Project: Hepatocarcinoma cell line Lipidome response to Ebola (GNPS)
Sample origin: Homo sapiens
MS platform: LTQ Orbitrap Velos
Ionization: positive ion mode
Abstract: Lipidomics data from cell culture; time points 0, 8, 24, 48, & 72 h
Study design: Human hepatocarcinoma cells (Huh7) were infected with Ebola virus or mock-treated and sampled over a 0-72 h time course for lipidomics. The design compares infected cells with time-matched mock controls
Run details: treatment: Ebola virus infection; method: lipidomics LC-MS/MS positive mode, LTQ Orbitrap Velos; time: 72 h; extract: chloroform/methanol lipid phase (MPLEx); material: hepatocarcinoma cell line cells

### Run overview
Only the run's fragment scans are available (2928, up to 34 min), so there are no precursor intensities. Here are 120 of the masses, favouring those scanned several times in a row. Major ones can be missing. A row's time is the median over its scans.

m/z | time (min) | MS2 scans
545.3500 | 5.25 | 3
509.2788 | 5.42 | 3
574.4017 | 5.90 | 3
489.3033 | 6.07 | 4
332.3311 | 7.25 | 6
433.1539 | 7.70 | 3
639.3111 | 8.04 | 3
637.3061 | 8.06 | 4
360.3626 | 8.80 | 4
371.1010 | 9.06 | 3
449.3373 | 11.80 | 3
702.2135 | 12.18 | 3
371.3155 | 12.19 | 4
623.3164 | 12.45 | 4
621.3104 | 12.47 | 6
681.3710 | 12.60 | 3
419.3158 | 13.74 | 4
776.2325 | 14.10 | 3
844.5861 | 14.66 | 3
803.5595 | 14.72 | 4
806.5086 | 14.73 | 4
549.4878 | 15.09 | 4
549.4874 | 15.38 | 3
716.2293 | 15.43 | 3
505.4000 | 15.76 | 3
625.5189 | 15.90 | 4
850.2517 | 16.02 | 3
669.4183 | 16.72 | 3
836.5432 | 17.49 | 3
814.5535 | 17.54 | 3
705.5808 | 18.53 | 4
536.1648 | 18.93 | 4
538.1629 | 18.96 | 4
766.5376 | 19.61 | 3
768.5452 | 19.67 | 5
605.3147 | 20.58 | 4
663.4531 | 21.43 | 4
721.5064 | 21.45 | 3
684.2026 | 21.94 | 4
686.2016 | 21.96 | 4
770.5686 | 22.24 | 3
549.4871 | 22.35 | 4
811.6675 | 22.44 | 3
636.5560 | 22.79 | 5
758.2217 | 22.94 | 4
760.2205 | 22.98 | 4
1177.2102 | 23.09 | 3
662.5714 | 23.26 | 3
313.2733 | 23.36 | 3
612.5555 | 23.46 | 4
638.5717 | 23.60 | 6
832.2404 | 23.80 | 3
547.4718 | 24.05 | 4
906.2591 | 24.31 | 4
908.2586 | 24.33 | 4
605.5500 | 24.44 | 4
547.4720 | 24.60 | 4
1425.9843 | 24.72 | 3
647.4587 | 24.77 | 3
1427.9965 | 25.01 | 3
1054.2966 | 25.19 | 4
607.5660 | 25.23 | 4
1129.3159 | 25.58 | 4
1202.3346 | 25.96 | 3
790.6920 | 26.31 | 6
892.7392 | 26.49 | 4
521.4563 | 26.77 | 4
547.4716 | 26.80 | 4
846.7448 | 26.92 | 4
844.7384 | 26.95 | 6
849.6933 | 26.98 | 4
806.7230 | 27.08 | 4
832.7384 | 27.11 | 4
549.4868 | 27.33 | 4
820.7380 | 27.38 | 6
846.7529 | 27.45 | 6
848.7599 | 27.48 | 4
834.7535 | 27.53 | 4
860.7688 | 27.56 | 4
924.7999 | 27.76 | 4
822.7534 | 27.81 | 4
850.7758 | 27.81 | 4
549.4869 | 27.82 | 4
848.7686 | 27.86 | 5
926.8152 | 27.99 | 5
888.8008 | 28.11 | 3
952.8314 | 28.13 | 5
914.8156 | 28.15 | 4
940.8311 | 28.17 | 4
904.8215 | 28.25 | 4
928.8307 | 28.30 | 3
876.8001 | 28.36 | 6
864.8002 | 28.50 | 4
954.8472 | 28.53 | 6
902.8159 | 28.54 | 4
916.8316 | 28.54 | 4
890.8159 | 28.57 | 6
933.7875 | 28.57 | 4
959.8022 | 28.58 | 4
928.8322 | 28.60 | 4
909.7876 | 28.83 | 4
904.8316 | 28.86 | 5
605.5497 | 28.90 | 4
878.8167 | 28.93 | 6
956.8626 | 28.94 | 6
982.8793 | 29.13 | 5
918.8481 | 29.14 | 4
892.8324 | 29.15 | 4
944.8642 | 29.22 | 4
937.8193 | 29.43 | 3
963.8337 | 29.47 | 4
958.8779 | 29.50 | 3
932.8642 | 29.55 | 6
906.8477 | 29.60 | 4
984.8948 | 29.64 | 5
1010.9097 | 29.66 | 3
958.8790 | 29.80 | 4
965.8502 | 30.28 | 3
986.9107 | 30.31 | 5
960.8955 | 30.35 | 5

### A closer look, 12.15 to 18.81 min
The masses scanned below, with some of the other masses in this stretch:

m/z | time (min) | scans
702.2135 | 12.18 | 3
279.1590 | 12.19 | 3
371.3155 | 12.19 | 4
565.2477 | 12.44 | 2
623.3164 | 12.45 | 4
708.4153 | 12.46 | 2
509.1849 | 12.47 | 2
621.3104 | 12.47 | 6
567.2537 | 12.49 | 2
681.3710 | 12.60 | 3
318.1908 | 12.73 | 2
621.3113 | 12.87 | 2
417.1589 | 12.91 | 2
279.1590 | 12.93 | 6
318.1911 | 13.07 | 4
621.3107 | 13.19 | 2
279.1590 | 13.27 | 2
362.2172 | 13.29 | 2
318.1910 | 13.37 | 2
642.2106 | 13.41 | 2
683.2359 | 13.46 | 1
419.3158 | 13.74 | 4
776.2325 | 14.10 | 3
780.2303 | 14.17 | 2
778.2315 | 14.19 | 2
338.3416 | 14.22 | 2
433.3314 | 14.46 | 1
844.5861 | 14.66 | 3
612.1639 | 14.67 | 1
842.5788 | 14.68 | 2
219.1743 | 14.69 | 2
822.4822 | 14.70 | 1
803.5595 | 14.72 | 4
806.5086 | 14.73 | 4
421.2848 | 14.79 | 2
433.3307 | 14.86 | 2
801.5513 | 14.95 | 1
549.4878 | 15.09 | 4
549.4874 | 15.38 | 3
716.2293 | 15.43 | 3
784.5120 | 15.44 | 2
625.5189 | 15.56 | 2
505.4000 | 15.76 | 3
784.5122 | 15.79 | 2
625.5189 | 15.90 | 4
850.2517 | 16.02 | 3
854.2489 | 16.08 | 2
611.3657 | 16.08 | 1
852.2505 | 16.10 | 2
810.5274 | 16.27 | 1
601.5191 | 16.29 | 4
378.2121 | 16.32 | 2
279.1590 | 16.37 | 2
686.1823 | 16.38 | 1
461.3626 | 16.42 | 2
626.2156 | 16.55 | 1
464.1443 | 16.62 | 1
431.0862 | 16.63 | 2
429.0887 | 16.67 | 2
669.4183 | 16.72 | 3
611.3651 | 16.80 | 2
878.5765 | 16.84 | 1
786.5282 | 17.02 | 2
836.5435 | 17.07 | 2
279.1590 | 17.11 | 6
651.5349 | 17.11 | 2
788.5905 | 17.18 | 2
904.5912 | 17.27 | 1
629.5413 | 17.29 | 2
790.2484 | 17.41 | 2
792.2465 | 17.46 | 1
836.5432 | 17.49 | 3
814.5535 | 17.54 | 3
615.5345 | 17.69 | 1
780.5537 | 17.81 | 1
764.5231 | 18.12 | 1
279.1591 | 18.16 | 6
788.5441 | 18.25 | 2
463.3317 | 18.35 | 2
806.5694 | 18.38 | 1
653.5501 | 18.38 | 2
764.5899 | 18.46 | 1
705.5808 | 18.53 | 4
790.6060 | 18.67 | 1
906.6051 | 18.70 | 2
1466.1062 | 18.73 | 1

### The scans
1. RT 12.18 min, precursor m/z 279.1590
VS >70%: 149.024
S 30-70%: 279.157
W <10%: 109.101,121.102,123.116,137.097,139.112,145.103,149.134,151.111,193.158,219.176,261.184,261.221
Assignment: Likely formula C16H22O4 ([M+H]+, ion C16H23O4+). (p = 0.97). Likely class: Benzene and substituted derivatives.
Assigned peaks: 279.157: precursor; 149.024: C8H5O3+; 137.097: C9H13O+; 109.101: C8H13+
Structure candidates for C16H22O4 [M+H]+, most likely first: Dibutyl phthalate, CCCCOC(=O)c1ccccc1C(=O)OCCCC (12%); Octyl hydrogen phthalate, CCCCCCCCOC(=O)c1ccccc1C(=O)O (4%); Diisobutyl phthalate, CC(C)COC(=O)c1ccccc1C(=O)OCC(C)C (4%); not listed (80%)

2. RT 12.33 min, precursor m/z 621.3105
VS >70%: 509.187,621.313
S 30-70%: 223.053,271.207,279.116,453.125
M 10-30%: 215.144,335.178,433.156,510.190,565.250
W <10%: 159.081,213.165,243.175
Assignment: Likely formula C33H50O7P2 ([M+H]+, ion C33H51O7P2+). (p = 0.96). Likely class: Benzene and substituted derivatives.
Assigned peaks: 621.313: precursor; 565.250: C29H43O7P2+; 509.187: C25H35O7P2+; 453.125: C21H27O7P2+; 433.156: C19H31O7P2+; 335.178: C19H28O3P+; 279.116: C15H20O3P+; 271.207: C19H27O+; 243.175: C17H23O+; 223.053: C11H12O3P+; 215.144: C15H19O+; 213.165: C16H21+; 159.081: C11H11O+

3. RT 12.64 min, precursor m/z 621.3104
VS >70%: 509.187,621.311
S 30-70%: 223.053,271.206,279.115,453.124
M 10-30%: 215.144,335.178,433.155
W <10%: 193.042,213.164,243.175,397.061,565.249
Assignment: Likely formula C33H50O7P2 ([M+H]+, ion C33H51O7P2+). (p = 0.96). Likely class: Benzene and substituted derivatives.
Assigned peaks: 621.311: precursor; 565.249: C29H43O7P2+; 509.187: C25H35O7P2+; 453.124: C21H27O7P2+; 433.155: C19H31O7P2+; 397.061: C17H19O7P2+; 335.178: C19H28O3P+; 279.115: C15H20O3P+; 271.206: C19H27O+; 243.175: C17H23O+; 223.053: C11H12O3P+; 215.144: C15H19O+; 213.164: C16H21+

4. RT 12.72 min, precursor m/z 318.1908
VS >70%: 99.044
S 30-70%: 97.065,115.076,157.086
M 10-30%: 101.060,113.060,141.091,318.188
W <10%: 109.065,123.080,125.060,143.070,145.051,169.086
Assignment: Ion formula C15H28NO6+; adduct and structure open. (p = 0.99).
Assigned peaks: 318.188: precursor; 169.086: C9H13O3+; 157.086: C8H13O3+; 145.051: C6H9O4+; 143.070: C7H11O3+; 141.091: C8H13O2+; 125.060: C7H9O2+; 123.080: C8H11O+; 115.076: C6H11O2+; 113.060: C6H9O2+; 109.065: C7H9O+; 101.060: C5H9O2+; 99.044: C5H7O2+; 97.065: C6H9O+

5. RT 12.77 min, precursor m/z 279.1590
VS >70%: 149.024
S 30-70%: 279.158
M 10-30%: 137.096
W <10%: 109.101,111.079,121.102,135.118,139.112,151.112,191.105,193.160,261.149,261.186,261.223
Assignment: Likely formula C16H22O4 ([M+H]+, ion C16H23O4+). (p = 0.97). Likely class: Benzene and substituted derivatives.
Assigned peaks: 279.158: precursor; 149.024: C8H5O3+; 137.096: C9H13O+; 109.101: C8H13+

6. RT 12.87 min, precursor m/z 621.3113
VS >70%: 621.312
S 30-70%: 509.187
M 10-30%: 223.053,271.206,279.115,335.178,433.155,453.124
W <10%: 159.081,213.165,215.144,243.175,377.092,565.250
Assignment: Likely formula C33H50O7P2 ([M+H]+, ion C33H51O7P2+). (p = 0.96). Likely class: Benzene and substituted derivatives.
Assigned peaks: 621.312: precursor; 565.250: C29H43O7P2+; 509.187: C25H35O7P2+; 453.124: C21H27O7P2+; 433.155: C19H31O7P2+; 377.092: C15H23O7P2+; 335.178: C19H28O3P+; 279.115: C15H20O3P+; 271.206: C19H27O+; 243.175: C17H23O+; 223.053: C11H12O3P+; 215.144: C15H19O+; 213.165: C16H21+; 159.081: C11H11O+

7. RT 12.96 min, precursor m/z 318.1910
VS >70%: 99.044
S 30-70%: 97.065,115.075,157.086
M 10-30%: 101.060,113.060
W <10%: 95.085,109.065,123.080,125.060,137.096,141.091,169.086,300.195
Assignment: Ion formula C15H28NO6+; adduct and structure open. (p = 0.99).
Assigned peaks: 169.086: C9H13O3+; 157.086: C8H13O3+; 141.091: C8H13O2+; 137.096: C9H13O+; 125.060: C7H9O2+; 123.080: C8H11O+; 115.075: C6H11O2+; 113.060: C6H9O2+; 109.065: C7H9O+; 101.060: C5H9O2+; 99.044: C5H7O2+; 97.065: C6H9O+; 95.085: C7H11+

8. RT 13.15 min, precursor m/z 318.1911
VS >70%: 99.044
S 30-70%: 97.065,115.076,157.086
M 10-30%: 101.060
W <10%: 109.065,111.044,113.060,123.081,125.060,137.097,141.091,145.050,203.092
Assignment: Likely formula C15H24O6 ([M+NH4]+, ion C15H28NO6+). (p = 0.93).
Assigned peaks: 203.092: C9H15O5+; 157.086: C8H13O3+; 145.050: C6H9O4+; 141.091: C8H13O2+; 137.097: C9H13O+; 125.060: C7H9O2+; 123.081: C8H11O+; 115.076: C6H11O2+; 113.060: C6H9O2+; 111.044: C6H7O2+; 109.065: C7H9O+; 101.060: C5H9O2+; 99.044: C5H7O2+; 97.065: C6H9O+

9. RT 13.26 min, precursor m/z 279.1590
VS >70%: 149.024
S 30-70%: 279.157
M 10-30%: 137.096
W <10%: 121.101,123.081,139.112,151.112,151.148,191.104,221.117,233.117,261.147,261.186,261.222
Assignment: Likely formula C16H22O4 ([M+H]+, ion C16H23O4+). (p = 0.98). Likely class: Benzene and substituted derivatives.
Assigned peaks: 279.157: precursor; 233.117: C14H17O3+; 221.117: C13H17O3+; 151.148: C11H19+; 151.112: C10H15O+; 149.024: C8H5O3+; 139.112: C9H15O+; 137.096: C9H13O+; 123.081: C8H11O+; 121.101: C9H13+

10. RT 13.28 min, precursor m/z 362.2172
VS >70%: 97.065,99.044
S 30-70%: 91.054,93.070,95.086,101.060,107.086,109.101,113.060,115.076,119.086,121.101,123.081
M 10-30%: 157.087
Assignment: Ion formula probably C17H32NO7+. (p = 0.65).
Assigned peaks: 157.087: C8H13O3+; 123.081: C8H11O+; 121.101: C9H13+; 119.086: C9H11+; 115.076: C6H11O2+; 113.060: C6H9O2+; 109.101: C8H13+; 107.086: C8H11+; 101.060: C5H9O2+; 99.044: C5H7O2+; 97.065: C6H9O+; 95.086: C7H11+; 93.070: C7H9+; 91.054: C7H7+

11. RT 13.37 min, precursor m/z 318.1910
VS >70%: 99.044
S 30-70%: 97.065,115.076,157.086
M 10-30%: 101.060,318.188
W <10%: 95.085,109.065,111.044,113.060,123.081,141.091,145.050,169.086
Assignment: Ion formula C15H28NO6+; adduct and structure open. (p = 0.99).
Assigned peaks: 318.188: precursor; 169.086: C9H13O3+; 157.086: C8H13O3+; 145.050: C6H9O4+; 141.091: C8H13O2+; 123.081: C8H11O+; 115.076: C6H11O2+; 113.060: C6H9O2+; 111.044: C6H7O2+; 109.065: C7H9O+; 101.060: C5H9O2+; 99.044: C5H7O2+; 97.065: C6H9O+; 95.085: C7H11+

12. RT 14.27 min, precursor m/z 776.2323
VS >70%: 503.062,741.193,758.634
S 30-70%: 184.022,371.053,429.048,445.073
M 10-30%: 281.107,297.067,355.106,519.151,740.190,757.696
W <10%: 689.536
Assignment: Reads as siloxane background ion. This scan alone may not settle the call. (p = 0.93)

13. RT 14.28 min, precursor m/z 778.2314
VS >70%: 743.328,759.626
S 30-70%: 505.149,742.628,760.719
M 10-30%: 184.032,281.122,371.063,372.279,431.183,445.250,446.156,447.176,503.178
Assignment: Reads as siloxane background ion. This scan alone may not settle the call. (p = 0.93)

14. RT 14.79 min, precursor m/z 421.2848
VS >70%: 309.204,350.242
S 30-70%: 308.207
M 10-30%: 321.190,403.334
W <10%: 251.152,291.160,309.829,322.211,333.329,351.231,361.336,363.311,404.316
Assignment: Ion formula C27H37N2O2+; adduct and structure open. This scan alone may not settle the call. Much of the strong signal is not assigned to this ion.

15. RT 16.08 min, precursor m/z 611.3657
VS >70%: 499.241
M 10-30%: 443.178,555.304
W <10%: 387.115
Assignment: Ion formula probably C40H52O3P+. (p = 0.66). Likely class: Benzene and substituted derivatives.
Assigned peaks: 555.304: C36H44O3P+; 499.241: C32H36O3P+; 443.178: C28H28O3P+
Structure candidates for C40H51O3P [M+H]+, most likely first: CC(C)(C)c1ccc(OP(Oc2ccc(-c3ccccc3)cc2)Oc2ccc(C(C)(C)C)cc2C(C)(C)C)c(C(C)(C)C)c1 (in silico) (10%); not listed (90%)

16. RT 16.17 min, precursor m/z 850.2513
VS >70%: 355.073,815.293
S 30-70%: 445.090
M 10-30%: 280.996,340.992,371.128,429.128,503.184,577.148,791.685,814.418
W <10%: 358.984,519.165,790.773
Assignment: Reads as siloxane background ion. This scan alone may not settle the call. (p = 0.93)

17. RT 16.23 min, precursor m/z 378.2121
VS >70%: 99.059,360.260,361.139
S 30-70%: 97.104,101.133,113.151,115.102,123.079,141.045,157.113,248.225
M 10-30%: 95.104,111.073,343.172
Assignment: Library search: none. Formula: undetermined. Small ions: 141.045 C9H5N2+, 101.133 C7H17+.

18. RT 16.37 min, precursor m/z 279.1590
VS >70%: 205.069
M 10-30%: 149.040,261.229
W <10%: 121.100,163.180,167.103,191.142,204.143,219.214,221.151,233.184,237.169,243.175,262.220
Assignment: Ion formula probably C16H23O4+. This scan alone may not settle the call. Much of the strong signal is not assigned to this ion.

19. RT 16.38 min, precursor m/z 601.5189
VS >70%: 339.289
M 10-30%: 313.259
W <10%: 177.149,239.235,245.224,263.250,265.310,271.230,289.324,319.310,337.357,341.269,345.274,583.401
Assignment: Ion formula probably C39H69O4+.

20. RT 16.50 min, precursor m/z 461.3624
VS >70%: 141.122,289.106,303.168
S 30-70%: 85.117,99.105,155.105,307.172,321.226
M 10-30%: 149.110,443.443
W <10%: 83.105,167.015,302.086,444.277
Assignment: Ion formula probably C29H49O4+. This scan alone may not settle the call. Much of the strong signal is not assigned to this ion.

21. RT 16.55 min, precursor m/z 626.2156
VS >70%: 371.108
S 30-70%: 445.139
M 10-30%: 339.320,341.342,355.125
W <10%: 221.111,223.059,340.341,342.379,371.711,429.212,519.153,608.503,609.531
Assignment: Reads as siloxane background ion. This scan alone may not settle the call. (p = 0.93)

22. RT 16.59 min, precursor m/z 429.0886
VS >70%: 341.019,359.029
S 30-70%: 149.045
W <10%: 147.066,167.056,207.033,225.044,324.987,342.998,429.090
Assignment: Reads as siloxane background ion. (p = 0.95)

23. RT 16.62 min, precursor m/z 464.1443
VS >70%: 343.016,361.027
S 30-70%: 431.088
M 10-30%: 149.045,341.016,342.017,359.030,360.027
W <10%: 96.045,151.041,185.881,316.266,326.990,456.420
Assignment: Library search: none. Formula: undetermined. Small ions: 149.045 C5H9O5+, 96.045 C5H6NO+.

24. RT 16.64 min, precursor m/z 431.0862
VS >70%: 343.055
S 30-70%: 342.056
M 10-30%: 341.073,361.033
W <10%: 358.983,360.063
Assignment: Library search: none. Formula candidates: C18H24ClN2O4S2+, score 0.14.

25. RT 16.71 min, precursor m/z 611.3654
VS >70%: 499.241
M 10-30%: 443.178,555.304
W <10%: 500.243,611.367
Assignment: Ion formula probably C40H52O3P+. (p = 0.66). Likely class: Benzene and substituted derivatives.
Assigned peaks: 611.367: precursor; 555.304: C36H44O3P+; 499.241: C32H36O3P+; 443.178: C28H28O3P+
Structure candidates for C40H51O3P [M+H]+, most likely first: CC(C)(C)c1ccc(OP(Oc2ccc(-c3ccccc3)cc2)Oc2ccc(C(C)(C)C)cc2C(C)(C)C)c(C(C)(C)C)c1 (in silico) (10%); not listed (90%)

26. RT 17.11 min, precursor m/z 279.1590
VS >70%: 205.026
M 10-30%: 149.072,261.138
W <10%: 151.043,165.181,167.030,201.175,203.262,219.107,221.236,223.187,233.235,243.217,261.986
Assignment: Ion formula C16H23O4+; adduct and structure open. This scan alone may not settle the call. Much of the strong signal is not assigned to this ion.

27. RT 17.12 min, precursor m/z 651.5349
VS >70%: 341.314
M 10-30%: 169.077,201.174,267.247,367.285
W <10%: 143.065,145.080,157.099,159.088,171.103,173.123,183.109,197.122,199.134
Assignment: Ion formula C43H71O4+; adduct and structure open. This scan alone may not settle the call. Much of the strong signal is not assigned to this ion.

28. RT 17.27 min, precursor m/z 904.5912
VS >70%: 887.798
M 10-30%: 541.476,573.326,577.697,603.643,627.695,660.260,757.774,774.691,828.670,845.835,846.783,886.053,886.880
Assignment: Ion formula probably C47H87NO13P+. Much of the strong signal is not assigned to this ion.

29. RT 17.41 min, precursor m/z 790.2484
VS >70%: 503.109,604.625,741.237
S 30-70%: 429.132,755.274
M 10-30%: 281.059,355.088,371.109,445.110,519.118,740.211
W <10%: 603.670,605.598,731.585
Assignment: Reads as siloxane background ion. This scan alone may not settle the call. (p = 0.93)

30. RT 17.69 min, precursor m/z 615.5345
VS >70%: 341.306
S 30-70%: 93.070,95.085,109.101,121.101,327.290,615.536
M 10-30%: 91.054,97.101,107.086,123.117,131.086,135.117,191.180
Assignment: Ion formula probably C40H71O4+. (p = 0.87). Likely class: Glycerolipids.
Assigned peaks: 615.536: precursor; 341.306: C21H41O3+; 327.290: C20H39O3+; 191.180: C14H23+; 135.117: C10H15+; 131.086: C10H11+; 123.117: C9H15+; 121.101: C9H13+; 109.101: C8H13+; 107.086: C8H11+; 97.101: C7H13+; 95.085: C7H11+; 93.070: C7H9+; 91.054: C7H7+

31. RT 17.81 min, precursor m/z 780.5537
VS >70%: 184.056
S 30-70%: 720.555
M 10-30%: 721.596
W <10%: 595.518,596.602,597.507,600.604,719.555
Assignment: Ion formula probably C44H79NO8P+. This scan alone may not settle the call.

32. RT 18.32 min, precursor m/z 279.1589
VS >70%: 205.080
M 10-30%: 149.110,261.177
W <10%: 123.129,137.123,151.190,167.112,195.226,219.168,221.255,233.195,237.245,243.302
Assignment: Ion formula C16H23O4+; adduct and structure open. This scan alone may not settle the call. Much of the strong signal is not assigned to this ion.

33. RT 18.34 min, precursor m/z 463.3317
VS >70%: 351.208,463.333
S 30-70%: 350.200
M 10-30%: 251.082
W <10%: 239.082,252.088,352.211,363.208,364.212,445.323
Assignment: [M+H]+ of C30H42N2O2; a weak lead is 1,4-bis(octylamino)anthracene-9,10-dione, CCCCCCCCNc1ccc(NCCCCCCCC)c2c1C(=O)c1ccccc1C2=O or something close to it. (p = 0.52). Likely class: Anthracenes.
Assigned peaks: 463.333: precursor; 445.323: C30H41N2O+; 351.208: C22H27N2O2+; 350.200: C22H26N2O2+•; 251.082: C15H11N2O2+; 239.082: C14H11N2O2+
Structure candidates for C30H42N2O2 [M+H]+, most likely first: 1,4-bis(octylamino)anthracene-9,10-dione, CCCCCCCCNc1ccc(NCCCCCCCC)c2c1C(=O)c1ccccc1C2=O (26%); 1,4-bis(2-ethylhexylamino)anthracene-9,10-dione, CCCCC(CC)CNc1ccc(NCC(CC)CCCC)c2c1C(=O)c1ccccc1C2=O (26%); not listed (48%)

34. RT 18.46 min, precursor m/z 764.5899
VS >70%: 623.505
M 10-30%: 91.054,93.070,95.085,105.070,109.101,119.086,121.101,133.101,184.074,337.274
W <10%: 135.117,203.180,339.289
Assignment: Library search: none. Formula: undetermined. Small ions: 135.117 C10H15+, 133.101 C10H13+, 121.101 C9H13+, 119.086 C9H11+, 109.101 C8H13+, 105.070 C8H9+, 95.085 C7H11+, 93.070 C7H9+, 91.054 C7H7+.

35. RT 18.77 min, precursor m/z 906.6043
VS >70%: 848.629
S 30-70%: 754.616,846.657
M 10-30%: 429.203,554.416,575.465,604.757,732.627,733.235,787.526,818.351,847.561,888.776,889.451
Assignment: Ion formula probably C47H89NO13P+. This scan alone may not settle the call.

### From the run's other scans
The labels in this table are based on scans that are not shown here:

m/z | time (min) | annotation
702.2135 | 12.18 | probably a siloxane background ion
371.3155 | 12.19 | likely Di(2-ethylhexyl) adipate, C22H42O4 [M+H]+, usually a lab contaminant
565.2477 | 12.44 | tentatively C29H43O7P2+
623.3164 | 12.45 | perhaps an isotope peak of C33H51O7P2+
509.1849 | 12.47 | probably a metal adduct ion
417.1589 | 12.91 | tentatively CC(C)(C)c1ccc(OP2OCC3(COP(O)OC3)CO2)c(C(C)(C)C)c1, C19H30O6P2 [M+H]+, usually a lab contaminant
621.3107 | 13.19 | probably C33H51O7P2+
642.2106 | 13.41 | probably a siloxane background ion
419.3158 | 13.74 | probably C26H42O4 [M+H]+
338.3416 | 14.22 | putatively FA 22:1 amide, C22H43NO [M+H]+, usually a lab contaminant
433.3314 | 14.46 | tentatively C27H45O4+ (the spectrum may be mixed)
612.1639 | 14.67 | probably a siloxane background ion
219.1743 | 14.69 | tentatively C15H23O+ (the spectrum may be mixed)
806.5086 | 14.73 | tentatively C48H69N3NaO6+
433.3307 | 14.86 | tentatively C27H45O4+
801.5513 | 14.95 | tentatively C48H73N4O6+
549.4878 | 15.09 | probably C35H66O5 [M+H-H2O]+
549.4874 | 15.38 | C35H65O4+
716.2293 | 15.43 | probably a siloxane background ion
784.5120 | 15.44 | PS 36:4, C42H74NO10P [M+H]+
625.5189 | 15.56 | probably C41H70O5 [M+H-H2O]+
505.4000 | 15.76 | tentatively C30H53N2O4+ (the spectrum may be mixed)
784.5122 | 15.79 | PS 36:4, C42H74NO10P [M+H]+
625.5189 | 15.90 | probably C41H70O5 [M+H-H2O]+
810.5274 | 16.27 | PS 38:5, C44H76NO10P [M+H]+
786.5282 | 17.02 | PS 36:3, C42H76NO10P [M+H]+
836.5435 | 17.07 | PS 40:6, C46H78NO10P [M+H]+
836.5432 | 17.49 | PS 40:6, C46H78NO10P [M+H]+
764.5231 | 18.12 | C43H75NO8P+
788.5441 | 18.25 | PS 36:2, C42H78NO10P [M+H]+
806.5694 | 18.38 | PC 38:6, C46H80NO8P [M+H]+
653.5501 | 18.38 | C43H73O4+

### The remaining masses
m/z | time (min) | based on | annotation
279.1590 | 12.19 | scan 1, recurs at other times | probably C16H22O4 [M+H]+ (perhaps background, or a peak's tail)
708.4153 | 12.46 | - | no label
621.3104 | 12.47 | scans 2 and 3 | probably C33H50O7P2 [M+H]+
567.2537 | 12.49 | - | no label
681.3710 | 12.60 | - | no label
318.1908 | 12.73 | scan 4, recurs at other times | C15H28NO6+ (perhaps background, or a peak's tail)
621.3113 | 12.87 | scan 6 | probably C33H50O7P2 [M+H]+
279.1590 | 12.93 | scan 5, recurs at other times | probably C16H22O4 [M+H]+ (perhaps background, or a peak's tail)
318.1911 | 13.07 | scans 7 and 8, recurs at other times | probably C15H24O6 [M+NH4]+ (perhaps background, or a peak's tail)
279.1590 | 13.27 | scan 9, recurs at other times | probably C16H22O4 [M+H]+ (perhaps background, or a peak's tail)
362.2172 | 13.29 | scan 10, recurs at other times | tentatively C17H32NO7+ (perhaps background, or a peak's tail)
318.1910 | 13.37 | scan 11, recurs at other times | C15H28NO6+ (perhaps background, or a peak's tail)
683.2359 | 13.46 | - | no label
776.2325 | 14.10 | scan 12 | probably a siloxane background ion
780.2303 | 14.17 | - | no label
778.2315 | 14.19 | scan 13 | probably a siloxane background ion
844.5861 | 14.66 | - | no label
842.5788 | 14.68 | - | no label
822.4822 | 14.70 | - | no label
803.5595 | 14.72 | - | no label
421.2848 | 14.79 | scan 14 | probably C27H37N2O2+ (the spectrum may be mixed)
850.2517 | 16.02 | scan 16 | probably a siloxane background ion
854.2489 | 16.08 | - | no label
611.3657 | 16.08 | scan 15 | tentatively C40H52O3P+
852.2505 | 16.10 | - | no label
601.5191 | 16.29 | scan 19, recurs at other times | tentatively C39H69O4+ (perhaps background, or a peak's tail)
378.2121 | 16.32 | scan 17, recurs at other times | no label (perhaps background, or a peak's tail)
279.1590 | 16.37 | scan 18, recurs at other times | tentatively C16H23O4+ (the spectrum may be mixed) (perhaps background, or a peak's tail)
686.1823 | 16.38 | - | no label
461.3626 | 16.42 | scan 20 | tentatively C29H49O4+ (the spectrum may be mixed)
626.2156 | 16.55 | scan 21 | probably a siloxane background ion
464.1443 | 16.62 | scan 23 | no label
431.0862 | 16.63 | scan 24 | no label
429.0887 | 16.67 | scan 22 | probably a siloxane background ion
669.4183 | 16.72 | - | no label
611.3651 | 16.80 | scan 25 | tentatively C40H52O3P+
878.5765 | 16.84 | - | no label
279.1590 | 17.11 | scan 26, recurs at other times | probably C16H23O4+ (the spectrum may be mixed) (perhaps background, or a peak's tail)
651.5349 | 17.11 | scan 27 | probably C43H71O4+ (the spectrum may be mixed)
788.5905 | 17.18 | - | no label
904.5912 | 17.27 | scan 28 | tentatively C47H87NO13P+ (the spectrum may be mixed)
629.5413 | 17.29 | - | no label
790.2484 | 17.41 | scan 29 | probably a siloxane background ion
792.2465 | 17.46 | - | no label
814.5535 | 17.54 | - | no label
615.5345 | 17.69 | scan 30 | tentatively C40H71O4+
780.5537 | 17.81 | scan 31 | tentatively C44H79NO8P+
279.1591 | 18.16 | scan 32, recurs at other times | probably C16H23O4+ (the spectrum may be mixed) (perhaps background, or a peak's tail)
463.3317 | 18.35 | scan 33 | tentatively 1,4-bis(octylamino)anthracene-9,10-dione or an isomer, C30H42N2O2 [M+H]+, usually a lab contaminant
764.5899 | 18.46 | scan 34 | no label
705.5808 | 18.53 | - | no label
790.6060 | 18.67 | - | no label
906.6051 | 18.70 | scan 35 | tentatively C47H89NO13P+
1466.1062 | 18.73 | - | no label